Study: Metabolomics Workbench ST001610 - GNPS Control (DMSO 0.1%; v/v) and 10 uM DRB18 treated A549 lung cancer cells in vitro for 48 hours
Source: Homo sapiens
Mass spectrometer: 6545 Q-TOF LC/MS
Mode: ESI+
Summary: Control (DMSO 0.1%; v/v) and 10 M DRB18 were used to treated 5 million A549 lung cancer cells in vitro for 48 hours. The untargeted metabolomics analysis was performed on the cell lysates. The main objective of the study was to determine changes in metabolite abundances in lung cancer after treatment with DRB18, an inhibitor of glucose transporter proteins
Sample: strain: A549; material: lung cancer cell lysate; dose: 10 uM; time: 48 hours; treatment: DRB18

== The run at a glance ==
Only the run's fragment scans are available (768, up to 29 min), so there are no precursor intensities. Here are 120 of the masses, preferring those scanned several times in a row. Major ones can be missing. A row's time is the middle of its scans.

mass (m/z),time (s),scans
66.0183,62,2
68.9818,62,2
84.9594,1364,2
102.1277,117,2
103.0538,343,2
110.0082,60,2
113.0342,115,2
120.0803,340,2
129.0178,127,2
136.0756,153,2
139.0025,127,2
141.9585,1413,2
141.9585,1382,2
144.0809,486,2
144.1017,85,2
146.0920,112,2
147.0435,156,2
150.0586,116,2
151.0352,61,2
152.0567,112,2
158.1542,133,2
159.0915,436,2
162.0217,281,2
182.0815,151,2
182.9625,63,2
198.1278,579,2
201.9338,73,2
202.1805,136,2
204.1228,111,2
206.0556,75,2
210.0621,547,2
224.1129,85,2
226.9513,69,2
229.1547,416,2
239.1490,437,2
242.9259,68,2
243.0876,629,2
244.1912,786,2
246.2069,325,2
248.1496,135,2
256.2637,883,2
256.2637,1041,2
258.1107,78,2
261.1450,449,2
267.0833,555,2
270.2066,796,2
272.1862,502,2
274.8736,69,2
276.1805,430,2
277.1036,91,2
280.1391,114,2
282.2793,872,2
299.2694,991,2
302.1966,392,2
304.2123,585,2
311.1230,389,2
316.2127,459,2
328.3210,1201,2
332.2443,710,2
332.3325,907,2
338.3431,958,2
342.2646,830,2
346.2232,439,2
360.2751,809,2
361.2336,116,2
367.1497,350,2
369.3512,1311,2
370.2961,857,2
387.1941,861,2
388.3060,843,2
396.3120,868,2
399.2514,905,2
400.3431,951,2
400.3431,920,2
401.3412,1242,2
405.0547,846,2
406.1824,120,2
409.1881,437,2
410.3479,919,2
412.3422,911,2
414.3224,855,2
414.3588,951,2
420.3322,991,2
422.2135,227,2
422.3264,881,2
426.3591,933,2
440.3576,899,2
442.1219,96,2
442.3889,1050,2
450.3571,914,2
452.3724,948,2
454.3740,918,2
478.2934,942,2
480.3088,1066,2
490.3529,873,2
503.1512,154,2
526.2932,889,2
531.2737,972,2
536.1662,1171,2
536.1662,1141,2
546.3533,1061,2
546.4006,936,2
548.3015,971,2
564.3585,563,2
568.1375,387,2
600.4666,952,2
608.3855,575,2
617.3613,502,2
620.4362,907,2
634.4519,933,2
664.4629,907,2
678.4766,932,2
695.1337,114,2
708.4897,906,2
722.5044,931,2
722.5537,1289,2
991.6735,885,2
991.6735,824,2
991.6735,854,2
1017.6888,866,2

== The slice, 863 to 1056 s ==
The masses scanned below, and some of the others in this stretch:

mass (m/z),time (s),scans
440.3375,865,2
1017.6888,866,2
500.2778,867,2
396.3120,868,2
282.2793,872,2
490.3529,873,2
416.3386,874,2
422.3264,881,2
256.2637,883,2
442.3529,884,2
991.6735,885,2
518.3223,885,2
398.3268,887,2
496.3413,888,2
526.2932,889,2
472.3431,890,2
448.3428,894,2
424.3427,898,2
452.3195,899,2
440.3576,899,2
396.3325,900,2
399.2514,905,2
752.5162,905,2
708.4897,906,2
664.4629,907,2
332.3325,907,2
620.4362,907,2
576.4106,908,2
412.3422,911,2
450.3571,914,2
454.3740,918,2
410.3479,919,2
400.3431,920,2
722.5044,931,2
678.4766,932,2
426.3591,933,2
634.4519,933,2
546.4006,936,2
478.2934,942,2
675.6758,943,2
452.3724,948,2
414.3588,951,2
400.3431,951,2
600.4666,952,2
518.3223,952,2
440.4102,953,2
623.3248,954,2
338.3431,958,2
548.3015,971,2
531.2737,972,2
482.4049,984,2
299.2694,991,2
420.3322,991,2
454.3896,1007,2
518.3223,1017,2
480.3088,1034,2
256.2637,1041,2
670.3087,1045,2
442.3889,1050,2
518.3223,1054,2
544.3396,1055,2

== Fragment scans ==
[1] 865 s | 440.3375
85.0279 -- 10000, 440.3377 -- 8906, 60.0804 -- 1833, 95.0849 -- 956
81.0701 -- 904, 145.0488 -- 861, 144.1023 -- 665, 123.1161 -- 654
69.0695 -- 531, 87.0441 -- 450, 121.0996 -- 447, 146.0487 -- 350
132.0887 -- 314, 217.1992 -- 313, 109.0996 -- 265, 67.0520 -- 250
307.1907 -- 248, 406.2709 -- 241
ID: Fragments are those of a acylcarnitine. Mass fits CAR 18:2;O, C25H45NO5, as [M+H]+.
Annotated peaks:
440.3377 = precursor
145.0488 = C6H9O4+
144.1023 = C7H14NO2+
123.1161 = C9H15+
95.0849 = C7H11+
87.0441 = C4H7O2+
85.0279 = C4H5O2+
81.0701 = C6H9+
69.0695 = C5H9+
60.0804 = C3H10N+

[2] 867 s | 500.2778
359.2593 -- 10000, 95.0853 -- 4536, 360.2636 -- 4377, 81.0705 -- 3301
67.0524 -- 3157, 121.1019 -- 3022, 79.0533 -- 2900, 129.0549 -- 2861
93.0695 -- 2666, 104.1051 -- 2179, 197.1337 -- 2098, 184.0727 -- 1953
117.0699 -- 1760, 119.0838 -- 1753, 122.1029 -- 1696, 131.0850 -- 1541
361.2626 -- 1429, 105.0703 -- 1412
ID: The ion is C25H43NO7P+. Likely class: Glycerophospholipids.
Annotated peaks:
184.0727 = C5H15NO4P+
131.0850 = C10H11+
129.0549 = C6H9O3+
117.0699 = C9H9+
105.0703 = C8H9+
95.0853 = C7H11+
93.0695 = C7H9+
81.0705 = C6H9+
79.0533 = C6H7+

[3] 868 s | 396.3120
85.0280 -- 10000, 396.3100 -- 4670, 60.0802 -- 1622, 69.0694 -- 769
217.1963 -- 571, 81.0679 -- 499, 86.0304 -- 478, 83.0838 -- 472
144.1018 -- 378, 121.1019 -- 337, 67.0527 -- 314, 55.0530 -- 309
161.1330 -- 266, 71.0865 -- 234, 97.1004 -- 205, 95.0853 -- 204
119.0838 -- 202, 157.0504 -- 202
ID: Tentative formulas, best first: C23H42NO4+ 0.75. Under C23H42NO4+: fragment formulas: 85.0280 C4H5O2+, 69.0694 C5H9+, 60.0802 C3H10N+.

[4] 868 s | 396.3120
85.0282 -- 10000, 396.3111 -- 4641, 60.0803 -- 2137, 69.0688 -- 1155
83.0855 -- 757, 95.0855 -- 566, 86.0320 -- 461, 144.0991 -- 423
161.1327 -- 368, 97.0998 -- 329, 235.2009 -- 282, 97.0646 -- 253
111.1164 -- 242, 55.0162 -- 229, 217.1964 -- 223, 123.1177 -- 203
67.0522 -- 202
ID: The ion is C23H42NO4+. Likely class: Fatty Acyls.
Annotated peaks:
396.3111 = precursor
95.0855 = C7H11+
85.0282 = C4H5O2+
83.0855 = C6H11+
69.0688 = C5H9+
60.0803 = C3H10N+

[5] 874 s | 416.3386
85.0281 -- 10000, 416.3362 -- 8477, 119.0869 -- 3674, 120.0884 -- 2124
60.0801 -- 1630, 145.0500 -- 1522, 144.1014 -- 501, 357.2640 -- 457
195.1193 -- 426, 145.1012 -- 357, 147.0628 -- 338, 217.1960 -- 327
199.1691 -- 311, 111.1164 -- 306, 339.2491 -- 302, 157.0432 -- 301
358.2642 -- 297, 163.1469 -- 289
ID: Level 3: CAR 16:0;O | C23H45NO5 | [M+H]+.
Annotated peaks:
416.3362 = precursor
357.2640 = C20H37O5+ (loss of C3H9N)
145.0500 = C6H9O4+
144.1014 = C7H14NO2+
85.0281 = C4H5O2+
60.0801 = C3H10N+

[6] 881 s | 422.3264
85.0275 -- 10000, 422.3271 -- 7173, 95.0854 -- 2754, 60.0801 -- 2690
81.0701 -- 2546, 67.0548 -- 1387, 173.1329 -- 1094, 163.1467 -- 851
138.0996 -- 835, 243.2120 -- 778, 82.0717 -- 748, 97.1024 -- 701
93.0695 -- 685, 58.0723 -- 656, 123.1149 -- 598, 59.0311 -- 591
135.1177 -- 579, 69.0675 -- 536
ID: The ion is C25H44NO4+. Likely class: Fatty Acyls.
Annotated peaks:
422.3271 = precursor
173.1329 = C13H17+
95.0854 = C7H11+
93.0695 = C7H9+
85.0275 = C4H5O2+
81.0701 = C6H9+
67.0548 = C5H7+
60.0801 = C3H10N+

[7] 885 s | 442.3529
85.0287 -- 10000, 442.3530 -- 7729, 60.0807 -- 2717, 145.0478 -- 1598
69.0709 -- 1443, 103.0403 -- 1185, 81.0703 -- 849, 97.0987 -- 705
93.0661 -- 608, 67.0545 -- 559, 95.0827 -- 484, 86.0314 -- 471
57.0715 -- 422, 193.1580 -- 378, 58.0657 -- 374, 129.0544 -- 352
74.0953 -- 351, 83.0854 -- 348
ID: acylcarnitine; CAR 18:1;O; C25H47NO5; [M+H]+.
Annotated peaks:
442.3530 = precursor
85.0287 = C4H5O2+
81.0703 = C6H9+
67.0545 = C5H7+
60.0807 = C3H10N+

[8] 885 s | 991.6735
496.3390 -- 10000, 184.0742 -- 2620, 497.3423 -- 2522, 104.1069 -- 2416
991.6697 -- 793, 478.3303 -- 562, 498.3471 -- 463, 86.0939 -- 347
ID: The ion is C48H101N2O14P2+. Likely class: Glycerophospholipids.
Annotated peaks:
991.6697 = precursor
104.1069 = C5H14NO+

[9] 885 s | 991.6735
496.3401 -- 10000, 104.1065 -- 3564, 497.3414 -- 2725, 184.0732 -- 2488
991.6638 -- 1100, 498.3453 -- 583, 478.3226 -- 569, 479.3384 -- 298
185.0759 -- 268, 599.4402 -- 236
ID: The ion is C48H101N2O14P2+. Likely class: Glycerophospholipids.
Annotated peaks:
991.6638 = precursor
184.0732 = C5H15NO4P+
104.1065 = C5H14NO+

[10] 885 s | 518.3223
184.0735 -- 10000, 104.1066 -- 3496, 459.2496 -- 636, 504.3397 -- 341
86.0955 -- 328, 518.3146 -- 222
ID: C26H49NO7P+; most likely C26H48NO7P as [M+H]+. No structure assigned.
Annotated peaks:
459.2496 = C23H40O7P+ (loss of C3H9N)
184.0735 = C5H15NO4P+
104.1066 = C5H14NO+

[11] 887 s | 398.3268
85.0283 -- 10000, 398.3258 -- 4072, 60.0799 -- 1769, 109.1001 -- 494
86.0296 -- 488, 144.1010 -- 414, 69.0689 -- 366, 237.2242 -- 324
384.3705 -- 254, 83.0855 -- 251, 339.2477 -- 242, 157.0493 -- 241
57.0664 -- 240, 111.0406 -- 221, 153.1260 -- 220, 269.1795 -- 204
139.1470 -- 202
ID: The ion is C23H44NO4+. Likely class: Fatty Acyls.
Annotated peaks:
398.3258 = precursor
144.1010 = C7H14NO2+
109.1001 = C8H13+
85.0283 = C4H5O2+
60.0799 = C3H10N+

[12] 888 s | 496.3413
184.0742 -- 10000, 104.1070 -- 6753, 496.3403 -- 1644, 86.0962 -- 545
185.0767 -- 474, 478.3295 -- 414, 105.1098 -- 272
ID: Fragments are those of a lysophosphatidylcholine. Mass fits LPC 16:0, C24H50NO7P, as [M+H]+.
Annotated peaks:
496.3403 = precursor
478.3295 = C24H49NO6P+ (loss of H2O)
104.1070 = C5H14NO+
86.0962 = C5H12N+

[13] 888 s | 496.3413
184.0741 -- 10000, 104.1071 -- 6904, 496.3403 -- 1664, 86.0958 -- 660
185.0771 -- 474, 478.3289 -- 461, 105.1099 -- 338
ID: [M+H]+ of LPC 16:0, C24H50NO7P (rule-based lipid annotation). Branching and the place of the chain on the backbone are not determined.
Annotated peaks:
496.3403 = precursor
478.3289 = C24H49NO6P+ (loss of H2O)
104.1071 = C5H14NO+
86.0958 = C5H12N+

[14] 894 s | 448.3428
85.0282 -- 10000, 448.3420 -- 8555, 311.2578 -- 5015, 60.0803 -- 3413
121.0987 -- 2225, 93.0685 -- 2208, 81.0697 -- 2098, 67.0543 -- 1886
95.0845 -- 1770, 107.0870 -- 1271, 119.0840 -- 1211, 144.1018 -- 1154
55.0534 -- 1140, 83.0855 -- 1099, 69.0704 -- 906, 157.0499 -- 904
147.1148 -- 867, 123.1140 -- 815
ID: The ion is C27H46NO4+. Likely class: Fatty Acyls.
Annotated peaks:
448.3420 = precursor
311.2578 = C19H35O3+ (loss of C8H11NO)
157.0499 = C7H9O4+
144.1018 = C7H14NO2+
95.0845 = C7H11+
85.0282 = C4H5O2+
83.0855 = C6H11+
81.0697 = C6H9+
69.0704 = C5H9+
67.0543 = C5H7+
60.0803 = C3H10N+
55.0534 = C4H7+

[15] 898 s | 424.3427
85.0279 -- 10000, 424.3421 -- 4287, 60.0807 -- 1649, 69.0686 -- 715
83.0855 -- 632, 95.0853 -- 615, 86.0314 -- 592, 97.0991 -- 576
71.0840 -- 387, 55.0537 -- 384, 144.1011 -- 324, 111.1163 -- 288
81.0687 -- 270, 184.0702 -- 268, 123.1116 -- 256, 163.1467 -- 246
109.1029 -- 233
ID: The ion is C25H46NO4+. Likely class: Fatty Acyls.
Annotated peaks:
424.3421 = precursor
95.0853 = C7H11+
85.0279 = C4H5O2+
83.0855 = C6H11+
60.0807 = C3H10N+

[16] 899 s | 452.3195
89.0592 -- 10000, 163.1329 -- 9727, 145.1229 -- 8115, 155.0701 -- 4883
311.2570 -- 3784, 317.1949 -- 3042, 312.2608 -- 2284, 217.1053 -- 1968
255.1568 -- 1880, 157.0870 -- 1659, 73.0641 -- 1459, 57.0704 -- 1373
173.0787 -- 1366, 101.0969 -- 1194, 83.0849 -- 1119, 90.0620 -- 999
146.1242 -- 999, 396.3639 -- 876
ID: Fragments with one fitting formula: 163.1329 C8H19O3+, 155.0701 C8H11O3+, 89.0592 C4H9O2+, 83.0849 C6H11+, 57.0704 C4H9+.

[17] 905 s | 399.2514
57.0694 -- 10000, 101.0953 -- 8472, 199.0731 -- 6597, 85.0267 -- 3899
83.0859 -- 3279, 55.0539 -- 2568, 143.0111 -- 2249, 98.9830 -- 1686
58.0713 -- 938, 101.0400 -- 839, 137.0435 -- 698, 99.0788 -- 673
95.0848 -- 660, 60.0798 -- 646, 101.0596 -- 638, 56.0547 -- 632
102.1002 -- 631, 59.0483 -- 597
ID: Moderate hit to Tri(butoxyethyl)phosphate, CCCCOCCOP(=O)(OCCOCCCC)OCCOCCCC; C18H39O7P as [M+H]+. The formula is firmer than the structure.
Annotated peaks:
199.0731 = C6H16O5P+
101.0953 = C6H13O+
98.9830 = H4O4P+
83.0859 = C6H11+
59.0483 = C3H7O+
57.0694 = C4H9+
55.0539 = C4H7+

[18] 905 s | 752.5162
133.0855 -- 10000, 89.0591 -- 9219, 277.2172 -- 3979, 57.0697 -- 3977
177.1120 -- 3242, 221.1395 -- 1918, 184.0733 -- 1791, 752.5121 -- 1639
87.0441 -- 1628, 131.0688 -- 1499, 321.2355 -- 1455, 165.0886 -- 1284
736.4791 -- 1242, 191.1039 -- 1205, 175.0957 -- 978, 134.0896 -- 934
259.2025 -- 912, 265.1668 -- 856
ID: Likely CC(C)(C)CC(C)(C)c1ccc(OCCOCCOCCOCCOCCOCCOCCOCCOCCOCCOCCOCCO)cc1 (C38H70O13, [M+NH4]+). Likely class: Benzene and substituted derivatives.
Chance of each structure for C38H70O13 [M+NH4]+:
70% CC(C)(C)CC(C)(C)c1ccc(OCCOCCOCCOCCOCCOCCOCCOCCOCCOCCOCCOCCO)cc1
4% CCCCCCCCc1ccc(OCCOCCOCCOCCOCCOCCOCCOCCOCCOCCOCCOCCO)cc1
26% other
Annotated peaks:
752.5121 = precursor
736.4791 = C37H70NO13+ (loss of CH4)
221.1395 = C13H19NO2+•
177.1120 = C8H17O4+ (piece *CCOCCOCCOCCO)
175.0957 = C8H15O4+
133.0855 = C6H13O3+ (piece *CCOCCOCCO)
89.0591 = C4H9O2+ (piece *CCOCCO)
87.0441 = C4H7O2+
57.0697 = C4H9+ (piece *C(C)(C)C)

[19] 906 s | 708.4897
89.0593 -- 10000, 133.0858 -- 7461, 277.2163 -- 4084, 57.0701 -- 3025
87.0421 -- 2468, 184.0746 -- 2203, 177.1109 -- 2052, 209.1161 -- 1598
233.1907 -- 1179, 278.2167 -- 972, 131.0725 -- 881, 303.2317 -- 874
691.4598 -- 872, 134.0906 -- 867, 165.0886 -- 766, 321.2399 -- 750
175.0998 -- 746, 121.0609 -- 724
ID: The ion is C36H70NO12+. Likely class: Benzene and substituted derivatives.
Annotated peaks:
691.4598 = C36H67O12+ (loss of NH3)
303.2317 = C20H31O2+
277.2163 = C18H29O2+
233.1907 = C16H25O+
209.1161 = C12H17O3+
184.0746 = C12H10NO+
177.1109 = C8H17O4+
133.0858 = C6H13O3+
89.0593 = C4H9O2+
57.0701 = C4H9+

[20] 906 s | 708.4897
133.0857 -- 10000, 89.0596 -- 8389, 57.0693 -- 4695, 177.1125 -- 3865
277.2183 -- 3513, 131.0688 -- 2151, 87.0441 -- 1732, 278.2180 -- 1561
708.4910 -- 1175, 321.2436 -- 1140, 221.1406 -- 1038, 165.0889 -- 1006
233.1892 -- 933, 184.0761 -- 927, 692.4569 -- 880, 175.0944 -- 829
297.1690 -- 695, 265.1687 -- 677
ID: Likely Octoxynol-11, CC(C)(C)CC(C)(C)c1ccc(OCCOCCOCCOCCOCCOCCOCCOCCOCCOCCOCCO)cc1 (C36H66O12, [M+NH4]+). Likely class: Benzene and substituted derivatives.
Chance of each structure for C36H66O12 [M+NH4]+:
72% Octoxynol-11, CC(C)(C)CC(C)(C)c1ccc(OCCOCCOCCOCCOCCOCCOCCOCCOCCOCCOCCO)cc1
3% CCCCCCCCc1ccc(OCCOCCOCCOCCOCCOCCOCCOCCOCCOCCOCCO)cc1
25% other
Annotated peaks:
708.4910 = precursor
692.4569 = C35H66NO12+ (loss of CH4)
321.2436 = C23H31N+•
297.1690 = C16H25O5+
233.1892 = C16H25O+ (piece *CCOc1ccc(C(C)(C)CC(C)(C)C)cc1)
221.1406 = C13H19NO2+•
184.0761 = C12H10NO+
177.1125 = C8H17O4+ (piece *CCOCCOCCOCCO)
133.0857 = C6H13O3+ (piece *CCOCCOCCO)
89.0596 = C4H9O2+ (piece *CCOCCO)
87.0441 = C4H7O2+
57.0693 = C4H9+ (piece *C(C)(C)C)

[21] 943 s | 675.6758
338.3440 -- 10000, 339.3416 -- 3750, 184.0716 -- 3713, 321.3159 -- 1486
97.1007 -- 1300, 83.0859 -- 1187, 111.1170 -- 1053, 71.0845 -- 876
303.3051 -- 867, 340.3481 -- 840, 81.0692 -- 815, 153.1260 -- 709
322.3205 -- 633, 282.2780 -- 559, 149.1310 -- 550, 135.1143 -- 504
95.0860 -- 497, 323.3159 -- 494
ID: The ion at 338.3440 would be the monomer if this is a proton-bound dimer. Fragments with one fitting formula: 111.1170 C8H15+, 97.1007 C7H13+, 83.0859 C6H11+, 81.0692 C6H9+, 71.0845 C5H11+.

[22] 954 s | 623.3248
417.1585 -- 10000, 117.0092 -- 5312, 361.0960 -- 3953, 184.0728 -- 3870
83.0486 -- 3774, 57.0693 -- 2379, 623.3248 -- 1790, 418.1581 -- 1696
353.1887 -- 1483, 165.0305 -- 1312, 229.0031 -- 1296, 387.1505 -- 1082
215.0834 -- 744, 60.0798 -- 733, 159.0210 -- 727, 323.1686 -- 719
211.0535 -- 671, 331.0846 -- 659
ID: Fragments with one fitting formula: 60.0798 C3H10N+, 57.0693 C4H9+.

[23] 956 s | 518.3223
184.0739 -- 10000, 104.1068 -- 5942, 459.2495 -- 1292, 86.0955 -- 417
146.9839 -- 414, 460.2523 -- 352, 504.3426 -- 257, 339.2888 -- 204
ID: C26H49NO7P+; most likely C26H48NO7P as [M+H]+. No structure assigned.
Annotated peaks:
459.2495 = C23H40O7P+ (loss of C3H9N)
184.0739 = C5H15NO4P+
146.9839 = C4H4O4P+
104.1068 = C5H14NO+
86.0955 = C5H12N+

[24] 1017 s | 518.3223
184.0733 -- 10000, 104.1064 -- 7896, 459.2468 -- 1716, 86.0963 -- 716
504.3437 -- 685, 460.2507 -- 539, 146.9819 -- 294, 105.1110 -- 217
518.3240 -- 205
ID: C26H49NO7P+; most likely C26H48NO7P as [M+H]+. No structure assigned. Likely class: Glycerophospholipids.
Annotated peaks:
518.3240 = precursor
184.0733 = C5H15NO4P+
104.1064 = C5H14NO+
86.0963 = C5H12N+

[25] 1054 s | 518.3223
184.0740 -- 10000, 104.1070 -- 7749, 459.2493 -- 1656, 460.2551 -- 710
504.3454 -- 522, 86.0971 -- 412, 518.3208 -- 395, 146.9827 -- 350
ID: The ion is C26H49NO7P+.

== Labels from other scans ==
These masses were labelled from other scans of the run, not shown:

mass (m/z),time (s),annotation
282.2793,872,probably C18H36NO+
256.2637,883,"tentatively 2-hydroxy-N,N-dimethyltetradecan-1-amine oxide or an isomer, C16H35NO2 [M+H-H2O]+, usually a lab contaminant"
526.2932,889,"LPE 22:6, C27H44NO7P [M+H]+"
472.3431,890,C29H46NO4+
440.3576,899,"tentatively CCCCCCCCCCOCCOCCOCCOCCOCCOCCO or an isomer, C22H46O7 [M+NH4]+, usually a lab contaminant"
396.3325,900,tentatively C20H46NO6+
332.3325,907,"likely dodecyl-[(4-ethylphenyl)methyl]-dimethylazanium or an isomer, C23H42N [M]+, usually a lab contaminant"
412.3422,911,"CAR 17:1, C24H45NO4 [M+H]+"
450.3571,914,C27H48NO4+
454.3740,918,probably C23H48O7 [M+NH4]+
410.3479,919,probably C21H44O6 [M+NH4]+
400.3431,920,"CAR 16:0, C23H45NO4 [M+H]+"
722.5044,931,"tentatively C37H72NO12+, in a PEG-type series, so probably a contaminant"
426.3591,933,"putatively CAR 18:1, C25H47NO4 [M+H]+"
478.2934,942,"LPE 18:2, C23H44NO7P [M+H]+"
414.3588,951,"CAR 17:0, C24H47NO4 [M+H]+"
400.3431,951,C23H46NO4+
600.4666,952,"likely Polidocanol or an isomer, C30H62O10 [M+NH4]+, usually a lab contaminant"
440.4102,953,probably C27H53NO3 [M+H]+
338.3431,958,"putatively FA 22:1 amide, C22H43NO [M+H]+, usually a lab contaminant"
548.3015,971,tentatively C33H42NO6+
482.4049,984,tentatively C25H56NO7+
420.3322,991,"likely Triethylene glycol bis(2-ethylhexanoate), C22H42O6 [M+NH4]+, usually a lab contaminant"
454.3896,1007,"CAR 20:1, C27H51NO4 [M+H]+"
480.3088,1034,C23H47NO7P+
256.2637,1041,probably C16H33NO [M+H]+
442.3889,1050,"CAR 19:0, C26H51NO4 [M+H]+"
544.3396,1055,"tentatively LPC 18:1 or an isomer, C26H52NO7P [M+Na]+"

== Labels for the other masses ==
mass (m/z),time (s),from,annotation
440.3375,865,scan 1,"CAR 18:2;O, C25H45NO5 [M+H]+"
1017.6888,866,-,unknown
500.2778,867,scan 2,C25H43NO7P+
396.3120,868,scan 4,C23H42NO4+
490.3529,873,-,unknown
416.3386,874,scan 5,"CAR 16:0;O, C23H45NO5 [M+H]+"
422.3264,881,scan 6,C25H44NO4+
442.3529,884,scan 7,"CAR 18:1;O, C25H47NO5 [M+H]+"
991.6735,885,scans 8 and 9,C48H101N2O14P2+
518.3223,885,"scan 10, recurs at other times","probably C26H48NO7P [M+H]+ (perhaps background, or a peak's tail)"
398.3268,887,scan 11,C23H44NO4+
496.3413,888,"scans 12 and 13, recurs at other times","LPC 16:0, C24H50NO7P [M+H]+ (perhaps background, or a peak's tail)"
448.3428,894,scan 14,C27H46NO4+
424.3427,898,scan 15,C25H46NO4+
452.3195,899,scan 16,unknown
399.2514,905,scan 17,"tentatively Tri(butoxyethyl)phosphate or an isomer, C18H39O7P [M+H]+, usually a lab contaminant"
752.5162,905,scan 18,"likely CC(C)(C)CC(C)(C)c1ccc(OCCOCCOCCOCCOCCOCCOCCOCCOCCOCCOCCOCCO)cc1, C38H70O13 [M+NH4]+, usually a lab contaminant"
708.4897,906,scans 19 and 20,"likely Octoxynol-11, C36H66O12 [M+NH4]+, usually a lab contaminant"
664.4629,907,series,"probably an ethoxylated polymer, one of a series 44.026 Da apart in neutral mass"
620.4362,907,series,"probably an ethoxylated polymer, one of a series 44.026 Da apart in neutral mass"
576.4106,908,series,"probably an ethoxylated polymer, one of a series 44.026 Da apart in neutral mass"
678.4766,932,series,"probably an ethoxylated polymer, one of a series 44.026 Da apart in neutral mass"
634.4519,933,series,"probably an ethoxylated polymer, one of a series 44.026 Da apart in neutral mass"
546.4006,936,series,"probably an ethoxylated polymer, one of a series 44.026 Da apart in neutral mass"
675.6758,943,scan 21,unknown
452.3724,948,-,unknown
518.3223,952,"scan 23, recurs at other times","probably C26H48NO7P [M+H]+ (perhaps background, or a peak's tail)"
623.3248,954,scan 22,unknown
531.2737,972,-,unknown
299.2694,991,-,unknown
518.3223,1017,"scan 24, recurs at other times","probably C26H48NO7P [M+H]+ (perhaps background, or a peak's tail)"
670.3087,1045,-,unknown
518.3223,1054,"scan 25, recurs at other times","probably C26H49NO7P+ (perhaps background, or a peak's tail)"